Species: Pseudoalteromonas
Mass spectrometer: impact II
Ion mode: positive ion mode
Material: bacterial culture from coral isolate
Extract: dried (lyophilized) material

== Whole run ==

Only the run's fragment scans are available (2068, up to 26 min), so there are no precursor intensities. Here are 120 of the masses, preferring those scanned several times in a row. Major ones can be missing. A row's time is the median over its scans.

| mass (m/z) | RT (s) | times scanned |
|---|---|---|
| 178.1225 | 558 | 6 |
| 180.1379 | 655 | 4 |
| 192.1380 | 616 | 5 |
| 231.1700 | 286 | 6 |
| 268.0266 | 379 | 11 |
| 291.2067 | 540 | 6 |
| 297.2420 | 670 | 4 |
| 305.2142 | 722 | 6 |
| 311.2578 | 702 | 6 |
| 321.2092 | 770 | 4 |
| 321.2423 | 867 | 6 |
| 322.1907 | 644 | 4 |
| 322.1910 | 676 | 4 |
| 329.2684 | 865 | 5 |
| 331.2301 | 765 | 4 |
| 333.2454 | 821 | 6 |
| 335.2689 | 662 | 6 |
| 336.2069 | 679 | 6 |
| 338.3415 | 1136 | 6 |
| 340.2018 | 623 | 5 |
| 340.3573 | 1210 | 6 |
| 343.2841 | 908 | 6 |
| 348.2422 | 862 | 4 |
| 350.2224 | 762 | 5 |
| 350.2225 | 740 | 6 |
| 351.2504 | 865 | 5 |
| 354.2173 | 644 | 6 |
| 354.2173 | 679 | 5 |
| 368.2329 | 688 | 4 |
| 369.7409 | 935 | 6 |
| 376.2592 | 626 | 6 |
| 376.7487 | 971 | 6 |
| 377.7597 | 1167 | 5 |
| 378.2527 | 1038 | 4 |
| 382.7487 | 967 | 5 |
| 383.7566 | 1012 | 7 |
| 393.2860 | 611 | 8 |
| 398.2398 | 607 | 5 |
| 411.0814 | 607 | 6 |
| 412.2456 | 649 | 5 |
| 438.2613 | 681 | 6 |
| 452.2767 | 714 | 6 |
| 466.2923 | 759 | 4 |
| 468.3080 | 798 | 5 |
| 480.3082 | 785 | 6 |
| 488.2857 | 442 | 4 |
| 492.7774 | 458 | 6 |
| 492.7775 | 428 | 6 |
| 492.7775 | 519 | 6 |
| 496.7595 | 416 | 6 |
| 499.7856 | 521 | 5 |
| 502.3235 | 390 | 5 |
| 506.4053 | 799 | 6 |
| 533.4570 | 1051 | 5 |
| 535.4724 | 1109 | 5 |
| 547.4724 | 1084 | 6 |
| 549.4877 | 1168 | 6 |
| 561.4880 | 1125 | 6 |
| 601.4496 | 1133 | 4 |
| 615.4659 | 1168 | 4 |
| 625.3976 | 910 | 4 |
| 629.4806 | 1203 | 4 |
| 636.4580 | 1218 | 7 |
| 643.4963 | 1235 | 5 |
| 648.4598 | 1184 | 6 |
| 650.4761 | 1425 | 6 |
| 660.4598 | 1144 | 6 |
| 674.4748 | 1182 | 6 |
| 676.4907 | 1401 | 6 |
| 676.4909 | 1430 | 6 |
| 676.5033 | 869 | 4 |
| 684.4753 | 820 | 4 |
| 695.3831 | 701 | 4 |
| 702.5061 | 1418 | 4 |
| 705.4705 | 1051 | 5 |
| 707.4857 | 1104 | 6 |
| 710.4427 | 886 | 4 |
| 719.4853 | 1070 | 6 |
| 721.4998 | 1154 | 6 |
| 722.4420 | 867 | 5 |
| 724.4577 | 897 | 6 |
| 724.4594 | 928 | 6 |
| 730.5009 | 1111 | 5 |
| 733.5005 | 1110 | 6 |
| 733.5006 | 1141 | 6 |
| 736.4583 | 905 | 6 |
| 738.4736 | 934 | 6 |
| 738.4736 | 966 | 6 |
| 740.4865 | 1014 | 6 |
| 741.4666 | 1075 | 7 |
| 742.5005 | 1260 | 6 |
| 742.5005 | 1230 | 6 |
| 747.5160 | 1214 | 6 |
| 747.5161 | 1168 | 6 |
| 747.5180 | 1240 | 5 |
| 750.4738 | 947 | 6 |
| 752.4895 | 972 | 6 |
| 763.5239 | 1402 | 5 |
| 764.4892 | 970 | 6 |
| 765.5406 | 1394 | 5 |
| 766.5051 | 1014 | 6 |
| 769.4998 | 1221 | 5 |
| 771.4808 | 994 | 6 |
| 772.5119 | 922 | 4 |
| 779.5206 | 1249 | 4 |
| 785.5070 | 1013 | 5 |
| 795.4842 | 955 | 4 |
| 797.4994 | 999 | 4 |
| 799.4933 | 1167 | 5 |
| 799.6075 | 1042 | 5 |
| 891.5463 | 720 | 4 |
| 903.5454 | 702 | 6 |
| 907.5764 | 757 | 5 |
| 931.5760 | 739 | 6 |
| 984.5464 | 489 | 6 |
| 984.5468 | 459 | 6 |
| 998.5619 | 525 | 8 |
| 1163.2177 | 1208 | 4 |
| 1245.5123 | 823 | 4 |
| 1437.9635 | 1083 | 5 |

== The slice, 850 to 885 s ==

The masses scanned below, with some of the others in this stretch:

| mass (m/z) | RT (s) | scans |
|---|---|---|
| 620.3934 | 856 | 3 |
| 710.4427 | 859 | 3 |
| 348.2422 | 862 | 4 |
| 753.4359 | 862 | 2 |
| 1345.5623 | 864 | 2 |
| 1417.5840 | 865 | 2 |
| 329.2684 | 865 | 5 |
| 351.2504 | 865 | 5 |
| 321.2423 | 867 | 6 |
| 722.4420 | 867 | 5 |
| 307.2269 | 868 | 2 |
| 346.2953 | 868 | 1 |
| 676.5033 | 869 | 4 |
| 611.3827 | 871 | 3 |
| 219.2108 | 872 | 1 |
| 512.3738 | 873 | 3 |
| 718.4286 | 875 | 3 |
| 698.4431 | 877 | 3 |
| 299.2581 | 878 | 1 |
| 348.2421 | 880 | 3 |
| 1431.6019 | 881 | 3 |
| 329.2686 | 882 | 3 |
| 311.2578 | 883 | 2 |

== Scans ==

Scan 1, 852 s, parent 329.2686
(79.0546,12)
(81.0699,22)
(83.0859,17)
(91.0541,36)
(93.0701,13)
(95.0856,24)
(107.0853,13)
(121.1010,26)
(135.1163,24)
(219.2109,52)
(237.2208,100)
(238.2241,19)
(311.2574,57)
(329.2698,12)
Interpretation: Probably MG 16:1, C19H36O4, as [M+H]+.
Peak assignments:
  79.0546 C6H7+
  81.0699 C6H9+
  83.0859 C6H11+
  91.0541 C7H7+
  93.0701 C7H9+
  95.0856 C7H11+
  107.0853 C8H11+
  121.1010 C9H13+
  135.1163 C10H15+
  219.2109 C16H27+
  237.2208 C16H29O+ loss of C3H8O3
  311.2574 C19H35O3+ loss of H2O
  329.2698 C19H37O4+ precursor

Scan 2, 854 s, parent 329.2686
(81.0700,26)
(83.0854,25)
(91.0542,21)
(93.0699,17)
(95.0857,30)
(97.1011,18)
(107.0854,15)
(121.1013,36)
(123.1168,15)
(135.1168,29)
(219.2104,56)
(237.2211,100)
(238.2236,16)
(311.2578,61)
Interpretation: Probably MG 16:1, C19H36O4, as [M+H]+.
Peak assignments:
  81.0700 C6H9+
  83.0854 C6H11+
  91.0542 C7H7+
  93.0699 C7H9+
  95.0857 C7H11+
  97.1011 C7H13+
  107.0854 C8H11+
  121.1013 C9H13+
  123.1168 C9H15+
  135.1168 C10H15+
  219.2104 C16H27+
  237.2211 C16H29O+ loss of C3H8O3
  311.2578 C19H35O3+ loss of H2O

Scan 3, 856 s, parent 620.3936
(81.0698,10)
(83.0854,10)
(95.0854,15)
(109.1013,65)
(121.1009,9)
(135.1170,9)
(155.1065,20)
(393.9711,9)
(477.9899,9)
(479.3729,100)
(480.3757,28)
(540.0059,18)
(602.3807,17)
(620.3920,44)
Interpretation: Ranked ion formulas (unconfirmed): C38H54NO6+ 0.76; C31H59NO9P+ 0.21. If C38H54NO6+: peaks explained: 155.1065 C9H15O2+, 135.1170 C10H15+, 121.1009 C9H13+, 109.1013 C8H13+, 95.0854 C7H11+, 83.0854 C6H11+, 81.0698 C6H9+.

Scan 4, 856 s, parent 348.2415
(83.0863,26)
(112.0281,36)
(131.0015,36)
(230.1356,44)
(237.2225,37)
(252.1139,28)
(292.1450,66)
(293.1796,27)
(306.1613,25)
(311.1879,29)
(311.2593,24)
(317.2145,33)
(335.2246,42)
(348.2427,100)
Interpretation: Not annotated.

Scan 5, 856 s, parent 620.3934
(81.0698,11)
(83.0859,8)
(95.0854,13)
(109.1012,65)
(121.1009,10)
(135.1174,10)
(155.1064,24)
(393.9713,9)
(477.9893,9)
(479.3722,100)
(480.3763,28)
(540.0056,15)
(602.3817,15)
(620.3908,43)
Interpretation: Ion formula probably C38H54NO6+. This spectrum alone may not be enough to confirm it.

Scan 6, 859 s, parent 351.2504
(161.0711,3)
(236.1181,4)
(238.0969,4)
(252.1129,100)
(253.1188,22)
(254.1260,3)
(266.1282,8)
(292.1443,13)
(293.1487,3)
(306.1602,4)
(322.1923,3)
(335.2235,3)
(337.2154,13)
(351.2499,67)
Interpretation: Comes out with scan 1, and the two masses fit one molecule, C19H36O4, as [M+H]+ there and [M+Na]+ here. So this ion is probably C19H36NaO4+.

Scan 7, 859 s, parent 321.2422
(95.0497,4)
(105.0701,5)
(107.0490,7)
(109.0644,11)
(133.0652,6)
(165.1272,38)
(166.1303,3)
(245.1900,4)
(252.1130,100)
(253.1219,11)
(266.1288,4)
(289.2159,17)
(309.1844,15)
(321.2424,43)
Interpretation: Ion formula probably C20H33O3+. Some main peaks are unassigned, so the spectrum may be mixed.

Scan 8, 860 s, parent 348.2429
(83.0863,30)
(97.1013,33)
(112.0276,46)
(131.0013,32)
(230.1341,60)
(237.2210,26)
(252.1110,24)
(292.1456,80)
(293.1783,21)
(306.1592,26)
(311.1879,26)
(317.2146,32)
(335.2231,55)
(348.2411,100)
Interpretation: Small ions: 97.1013 C7H13+.

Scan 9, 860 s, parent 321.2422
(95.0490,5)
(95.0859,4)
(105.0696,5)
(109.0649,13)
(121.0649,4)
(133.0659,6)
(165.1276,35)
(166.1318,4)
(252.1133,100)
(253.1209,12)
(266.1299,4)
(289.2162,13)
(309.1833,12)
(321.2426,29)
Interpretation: Ion formula probably C20H33O3+. Some main peaks are unassigned, so the spectrum may be mixed.

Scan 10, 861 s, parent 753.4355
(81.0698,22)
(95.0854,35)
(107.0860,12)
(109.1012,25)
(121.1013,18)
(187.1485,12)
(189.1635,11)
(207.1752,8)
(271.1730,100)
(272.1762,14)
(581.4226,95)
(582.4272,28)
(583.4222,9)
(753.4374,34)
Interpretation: Small ions: 121.1013 C9H13+, 109.1012 C8H13+, 107.0860 C8H11+, 95.0854 C7H11+, 81.0698 C6H9+.

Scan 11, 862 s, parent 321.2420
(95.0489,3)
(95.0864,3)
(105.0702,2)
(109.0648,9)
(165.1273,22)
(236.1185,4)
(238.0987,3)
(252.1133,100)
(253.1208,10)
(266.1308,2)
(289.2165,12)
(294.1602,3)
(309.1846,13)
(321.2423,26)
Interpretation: Ion formula probably C20H33O3+. Some main peaks are unassigned, so the spectrum may be mixed.

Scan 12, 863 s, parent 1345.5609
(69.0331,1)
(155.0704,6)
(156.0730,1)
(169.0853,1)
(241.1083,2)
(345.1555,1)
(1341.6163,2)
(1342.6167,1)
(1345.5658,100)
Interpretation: Small ions: 155.0704 C8H11O3+, 69.0331 C4H5O+.

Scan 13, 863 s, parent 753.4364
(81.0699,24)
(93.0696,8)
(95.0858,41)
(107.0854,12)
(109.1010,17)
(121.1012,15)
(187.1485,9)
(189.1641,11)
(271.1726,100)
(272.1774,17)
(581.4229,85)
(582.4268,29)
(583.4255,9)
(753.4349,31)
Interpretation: Small ions: 121.1012 C9H13+, 109.1010 C8H13+, 107.0854 C8H11+, 95.0858 C7H11+, 93.0696 C7H9+, 81.0699 C6H9+.

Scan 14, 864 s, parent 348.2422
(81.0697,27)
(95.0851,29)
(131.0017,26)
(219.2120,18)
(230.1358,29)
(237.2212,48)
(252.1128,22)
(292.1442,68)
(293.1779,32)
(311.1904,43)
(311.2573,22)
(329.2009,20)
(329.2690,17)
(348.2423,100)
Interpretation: Small ions: 95.0851 C7H11+, 81.0697 C6H9+.

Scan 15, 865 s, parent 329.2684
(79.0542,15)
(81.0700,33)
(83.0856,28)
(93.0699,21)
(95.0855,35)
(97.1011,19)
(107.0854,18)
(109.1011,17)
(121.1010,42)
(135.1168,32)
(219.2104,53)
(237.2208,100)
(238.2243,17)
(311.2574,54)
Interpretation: Ion formula C19H37O4+; adduct and structure open.
Peak assignments:
  79.0542 C6H7+
  81.0700 C6H9+
  83.0856 C6H11+
  93.0699 C7H9+
  95.0855 C7H11+
  97.1011 C7H13+
  107.0854 C8H11+
  109.1011 C8H13+
  121.1010 C9H13+
  135.1168 C10H15+
  219.2104 C16H27+
  237.2208 C16H29O+ loss of C3H8O3
  311.2574 C19H35O3+ loss of H2O

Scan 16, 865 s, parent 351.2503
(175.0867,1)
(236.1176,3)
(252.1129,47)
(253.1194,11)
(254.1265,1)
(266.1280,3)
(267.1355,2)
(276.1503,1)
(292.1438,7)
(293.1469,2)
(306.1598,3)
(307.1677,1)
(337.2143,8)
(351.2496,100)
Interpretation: This mass peaks at the same time as that of scan 1, and together they fit one molecule, C19H36O4, as [M+H]+ there and [M+Na]+ here. That would make the ion C19H36NaO4+.

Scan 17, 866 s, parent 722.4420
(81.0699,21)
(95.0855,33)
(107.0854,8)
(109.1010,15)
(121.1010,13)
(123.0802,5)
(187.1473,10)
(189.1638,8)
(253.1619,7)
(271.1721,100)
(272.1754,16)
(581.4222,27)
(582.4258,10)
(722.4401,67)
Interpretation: Mass differences fit C2H8NO4P to 581.4222. Small ions: 123.0802 C8H11O+, 121.1010 C9H13+, 109.1010 C8H13+, 107.0854 C8H11+, 95.0855 C7H11+, 81.0699 C6H9+.

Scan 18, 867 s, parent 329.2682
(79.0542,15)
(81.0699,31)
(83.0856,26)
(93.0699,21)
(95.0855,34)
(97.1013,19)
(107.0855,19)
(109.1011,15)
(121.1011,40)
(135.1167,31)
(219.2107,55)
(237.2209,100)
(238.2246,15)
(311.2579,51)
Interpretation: Ion formula C19H37O4+; adduct and structure open.
Peak assignments:
  79.0542 C6H7+
  81.0699 C6H9+
  83.0856 C6H11+
  93.0699 C7H9+
  95.0855 C7H11+
  97.1013 C7H13+
  107.0855 C8H11+
  109.1011 C8H13+
  121.1011 C9H13+
  135.1167 C10H15+
  219.2107 C16H27+
  237.2209 C16H29O+ loss of C3H8O3
  311.2579 C19H35O3+ loss of H2O

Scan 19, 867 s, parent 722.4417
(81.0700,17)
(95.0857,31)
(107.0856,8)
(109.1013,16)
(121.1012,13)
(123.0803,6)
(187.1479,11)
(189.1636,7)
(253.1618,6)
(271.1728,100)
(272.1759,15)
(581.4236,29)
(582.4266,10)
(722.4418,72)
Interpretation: Mass differences fit C2H8NO4P to 581.4236. Small ions: 123.0803 C8H11O+, 121.1012 C9H13+, 109.1013 C8H13+, 107.0856 C8H11+, 95.0857 C7H11+, 81.0700 C6H9+.

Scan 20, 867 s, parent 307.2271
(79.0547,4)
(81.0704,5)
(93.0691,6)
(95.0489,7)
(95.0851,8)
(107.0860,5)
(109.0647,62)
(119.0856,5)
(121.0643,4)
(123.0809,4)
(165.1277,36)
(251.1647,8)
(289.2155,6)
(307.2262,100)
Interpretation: Ion formula C19H31O3+; adduct and structure open.
Peak assignments:
  79.0547 C6H7+
  81.0704 C6H9+
  93.0691 C7H9+
  95.0489 C6H7O+
  95.0851 C7H11+
  107.0860 C8H11+
  109.0647 C7H9O+
  119.0856 C9H11+
  121.0643 C8H9O+
  123.0809 C8H11O+
  165.1277 C11H17O+
  251.1647 C15H23O3+ loss of C4H8
  289.2155 C19H29O2+ loss of H2O
  307.2262 C19H31O3+ precursor

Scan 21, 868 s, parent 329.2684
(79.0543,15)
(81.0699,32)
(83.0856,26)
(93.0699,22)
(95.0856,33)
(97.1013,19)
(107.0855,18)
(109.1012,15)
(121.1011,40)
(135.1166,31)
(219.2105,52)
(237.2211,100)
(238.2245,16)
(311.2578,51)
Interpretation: Ion formula C19H37O4+; adduct and structure open.
Peak assignments:
  79.0543 C6H7+
  81.0699 C6H9+
  83.0856 C6H11+
  93.0699 C7H9+
  95.0856 C7H11+
  97.1013 C7H13+
  107.0855 C8H11+
  109.1012 C8H13+
  121.1011 C9H13+
  135.1166 C10H15+
  219.2105 C16H27+
  237.2211 C16H29O+ loss of C3H8O3
  311.2578 C19H35O3+ loss of H2O

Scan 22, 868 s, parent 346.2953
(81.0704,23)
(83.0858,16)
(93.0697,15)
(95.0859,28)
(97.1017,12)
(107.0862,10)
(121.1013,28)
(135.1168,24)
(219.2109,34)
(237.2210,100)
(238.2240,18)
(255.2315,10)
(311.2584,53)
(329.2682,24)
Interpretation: This mass peaks at the same time as that of scan 1, and the two masses fit one molecule, C19H36O4, as [M+H]+ there and [M+NH4]+ here. The ion is then C19H40NO4+.
Peak assignments:
  81.0704 C6H9+
  83.0858 C6H11+
  93.0697 C7H9+
  95.0859 C7H11+
  97.1017 C7H13+
  107.0862 C8H11+
  121.1013 C9H13+
  135.1168 C10H15+
  219.2109 C16H27+
  237.2210 C16H29O+
  255.2315 C16H31O2+ loss of C3H9NO2
  311.2584 C19H35O3+ loss of H2O + NH3
  329.2682 C19H37O4+ loss of NH3

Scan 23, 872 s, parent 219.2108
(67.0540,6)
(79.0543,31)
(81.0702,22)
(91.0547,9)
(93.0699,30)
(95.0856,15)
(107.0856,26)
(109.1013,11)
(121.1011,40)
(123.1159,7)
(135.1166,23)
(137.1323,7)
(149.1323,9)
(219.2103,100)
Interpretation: Ion formula C16H27+; adduct and structure open.
Peak assignments:
  67.0540 C5H7+
  79.0543 C6H7+
  81.0702 C6H9+
  91.0547 C7H7+
  93.0699 C7H9+
  95.0856 C7H11+
  107.0856 C8H11+
  109.1013 C8H13+
  121.1011 C9H13+ loss of C7H14
  123.1159 C9H15+ loss of C7H12
  135.1166 C10H15+ loss of C6H12
  137.1323 C10H17+ loss of C6H10
  149.1323 C11H17+ loss of C5H10
  219.2103 C16H27+ precursor

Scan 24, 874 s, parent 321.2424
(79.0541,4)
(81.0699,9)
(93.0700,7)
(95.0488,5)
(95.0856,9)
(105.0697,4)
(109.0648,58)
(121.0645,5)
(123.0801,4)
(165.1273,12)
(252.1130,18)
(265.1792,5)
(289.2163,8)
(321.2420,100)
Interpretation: Ion C20H33O3+, likely [M+H]+ of C20H32O3; structure open.
Peak assignments:
  79.0541 C6H7+
  81.0699 C6H9+
  93.0700 C7H9+
  95.0488 C6H7O+
  95.0856 C7H11+
  105.0697 C8H9+
  109.0648 C7H9O+
  121.0645 C8H9O+
  123.0801 C8H11O+
  165.1273 C11H17O+
  265.1792 C16H25O3+ loss of C4H8
  289.2163 C19H29O2+ loss of CH4O
  321.2420 C20H33O3+ precursor

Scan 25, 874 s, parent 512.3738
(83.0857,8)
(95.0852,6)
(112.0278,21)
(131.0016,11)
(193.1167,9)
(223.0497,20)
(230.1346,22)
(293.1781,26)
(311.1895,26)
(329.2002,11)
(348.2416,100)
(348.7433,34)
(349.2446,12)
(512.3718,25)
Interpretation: Small ions: 95.0852 C7H11+, 83.0857 C6H11+.

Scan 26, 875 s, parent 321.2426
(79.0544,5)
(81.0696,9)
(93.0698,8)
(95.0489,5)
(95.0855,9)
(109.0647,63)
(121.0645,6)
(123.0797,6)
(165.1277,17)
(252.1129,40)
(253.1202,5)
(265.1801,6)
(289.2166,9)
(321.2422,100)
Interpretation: Ion C20H33O3+, likely [M+H]+ of C20H32O3; structure open.
Peak assignments:
  79.0544 C6H7+
  81.0696 C6H9+
  93.0698 C7H9+
  95.0489 C6H7O+
  95.0855 C7H11+
  109.0647 C7H9O+
  121.0645 C8H9O+
  123.0797 C8H11O+
  165.1277 C11H17O+
  265.1801 C16H25O3+ loss of C4H8
  289.2166 C19H29O2+ loss of CH4O
  321.2422 C20H33O3+ precursor

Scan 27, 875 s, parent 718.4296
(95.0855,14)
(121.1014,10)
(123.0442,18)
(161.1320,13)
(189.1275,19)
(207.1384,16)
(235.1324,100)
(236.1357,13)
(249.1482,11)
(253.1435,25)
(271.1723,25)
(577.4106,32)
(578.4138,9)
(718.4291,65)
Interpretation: Mass differences fit C2H8NO4P to 577.4106. Small ions: 161.1320 C12H17+, 123.0442 C7H7O2+, 121.1014 C9H13+, 95.0855 C7H11+.

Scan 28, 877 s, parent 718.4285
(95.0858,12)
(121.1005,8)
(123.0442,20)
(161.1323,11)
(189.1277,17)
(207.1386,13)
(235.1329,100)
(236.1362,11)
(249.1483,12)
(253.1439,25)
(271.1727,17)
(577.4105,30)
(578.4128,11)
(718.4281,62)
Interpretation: Mass differences fit C2H8NO4P to 577.4105. Small ions: 161.1323 C12H17+, 123.0442 C7H7O2+, 95.0858 C7H11+.

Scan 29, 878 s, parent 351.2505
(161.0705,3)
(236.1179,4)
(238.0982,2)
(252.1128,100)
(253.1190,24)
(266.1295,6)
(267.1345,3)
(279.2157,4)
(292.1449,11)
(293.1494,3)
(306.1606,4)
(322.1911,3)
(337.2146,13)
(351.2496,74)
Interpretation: This mass peaks at the same time as that of scan 1, and together they fit one molecule, C19H36O4, as [M+H]+ there and [M+Na]+ here. That would make the ion C19H36NaO4+.

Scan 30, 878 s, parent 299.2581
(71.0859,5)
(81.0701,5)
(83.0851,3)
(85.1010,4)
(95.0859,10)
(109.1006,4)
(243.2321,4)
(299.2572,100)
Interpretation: Tentatively the lipid MG 15:0 (C18H36O4, [M+H-H2O]+).
Peak assignments:
  71.0859 C5H11+
  81.0701 C6H9+
  83.0851 C6H11+
  85.1010 C6H13+
  95.0859 C7H11+
  109.1006 C8H13+
  243.2321 C15H31O2+ loss of C3H4O
  299.2572 C18H35O3+ precursor

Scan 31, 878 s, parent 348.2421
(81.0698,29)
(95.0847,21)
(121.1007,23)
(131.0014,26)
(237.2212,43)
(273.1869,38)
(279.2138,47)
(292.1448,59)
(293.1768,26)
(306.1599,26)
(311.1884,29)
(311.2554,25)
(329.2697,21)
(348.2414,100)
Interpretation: Small ions: 121.1007 C9H13+, 81.0698 C6H9+.

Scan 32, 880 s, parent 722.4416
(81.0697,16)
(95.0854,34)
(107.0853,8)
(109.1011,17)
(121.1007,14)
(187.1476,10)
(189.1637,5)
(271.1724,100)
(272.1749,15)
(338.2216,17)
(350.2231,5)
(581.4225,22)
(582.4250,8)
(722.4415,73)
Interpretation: Mass differences fit C2H8NO4P to 581.4225. Small ions: 121.1007 C9H13+, 109.1011 C8H13+, 107.0853 C8H11+, 95.0854 C7H11+, 81.0697 C6H9+.

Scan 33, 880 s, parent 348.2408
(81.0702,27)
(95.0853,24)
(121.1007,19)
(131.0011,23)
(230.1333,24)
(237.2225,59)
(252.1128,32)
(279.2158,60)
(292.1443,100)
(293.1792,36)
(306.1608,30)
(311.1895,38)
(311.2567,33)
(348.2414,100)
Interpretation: Small ions: 121.1007 C9H13+, 95.0853 C7H11+, 81.0702 C6H9+.

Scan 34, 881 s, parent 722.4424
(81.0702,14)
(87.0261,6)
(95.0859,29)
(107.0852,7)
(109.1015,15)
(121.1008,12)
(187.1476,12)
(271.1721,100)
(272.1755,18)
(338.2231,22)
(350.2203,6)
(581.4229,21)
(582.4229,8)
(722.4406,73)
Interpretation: Mass differences fit C2H8NO4P to 581.4229. Small ions: 121.1008 C9H13+, 109.1015 C8H13+, 107.0852 C8H11+, 95.0859 C7H11+, 81.0702 C6H9+.

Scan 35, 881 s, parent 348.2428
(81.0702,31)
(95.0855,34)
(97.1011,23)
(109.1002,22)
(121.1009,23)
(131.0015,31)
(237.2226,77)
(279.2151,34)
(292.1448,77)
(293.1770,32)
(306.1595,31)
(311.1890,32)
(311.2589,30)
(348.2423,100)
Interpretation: Small ions: 121.1009 C9H13+, 97.1011 C7H13+, 95.0855 C7H11+, 81.0702 C6H9+.

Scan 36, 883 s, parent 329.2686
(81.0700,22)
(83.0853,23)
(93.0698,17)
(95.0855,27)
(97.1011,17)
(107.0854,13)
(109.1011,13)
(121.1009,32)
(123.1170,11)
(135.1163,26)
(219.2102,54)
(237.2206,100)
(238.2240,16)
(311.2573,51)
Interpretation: Probably MG 16:1, C19H36O4, as [M+H]+.
Peak assignments:
  81.0700 C6H9+
  83.0853 C6H11+
  93.0698 C7H9+
  95.0855 C7H11+
  97.1011 C7H13+
  107.0854 C8H11+
  109.1011 C8H13+
  121.1009 C9H13+
  123.1170 C9H15+
  135.1163 C10H15+
  219.2102 C16H27+
  237.2206 C16H29O+ loss of C3H8O3
  311.2573 C19H35O3+ loss of H2O

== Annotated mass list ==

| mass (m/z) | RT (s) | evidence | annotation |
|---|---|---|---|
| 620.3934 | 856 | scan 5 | tentatively C38H54NO6+ |
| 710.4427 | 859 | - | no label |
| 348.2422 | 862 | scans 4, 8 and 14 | no label |
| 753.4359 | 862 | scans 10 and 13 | no label |
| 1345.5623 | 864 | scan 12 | no label |
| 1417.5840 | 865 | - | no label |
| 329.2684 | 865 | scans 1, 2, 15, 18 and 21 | likely MG 16:1, C19H36O4 [M+H]+ |
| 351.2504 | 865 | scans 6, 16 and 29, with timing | probably [M+Na]+ of the molecule that gives 329.2684 (likely MG 16:1) |
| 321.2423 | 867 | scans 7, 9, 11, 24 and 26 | probably C20H32O3 [M+H]+ |
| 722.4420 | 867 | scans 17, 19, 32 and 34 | no label |
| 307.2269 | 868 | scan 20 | C19H31O3+ |
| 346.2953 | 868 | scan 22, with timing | probably [M+NH4]+ of the molecule that gives 329.2684 (likely MG 16:1) |
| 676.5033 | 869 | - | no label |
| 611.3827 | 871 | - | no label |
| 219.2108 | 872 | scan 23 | C16H27+ |
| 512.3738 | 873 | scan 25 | no label |
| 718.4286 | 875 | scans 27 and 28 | no label |
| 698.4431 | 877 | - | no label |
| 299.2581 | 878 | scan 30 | tentatively MG 15:0, C18H36O4 [M+H-H2O]+ |
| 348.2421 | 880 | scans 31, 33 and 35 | no label |
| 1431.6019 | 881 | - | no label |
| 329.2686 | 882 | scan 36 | likely MG 16:1, C19H36O4 [M+H]+ |
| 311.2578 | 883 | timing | probably [M+H-H2O]+ of the molecule that gives 329.2686 (likely MG 16:1) |

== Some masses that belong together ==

- At 865 s, 3 masses probably come from one molecule, likely MG 16:1 (C19H36O4): 329.2684 [M+H]+, 351.2504 [M+Na]+ and 346.2953 [M+NH4]+.
- At 882 s, 2 masses probably come from one molecule, likely MG 16:1 (C19H36O4): 329.2686 [M+H]+ and 311.2578 [M+H-H2O]+.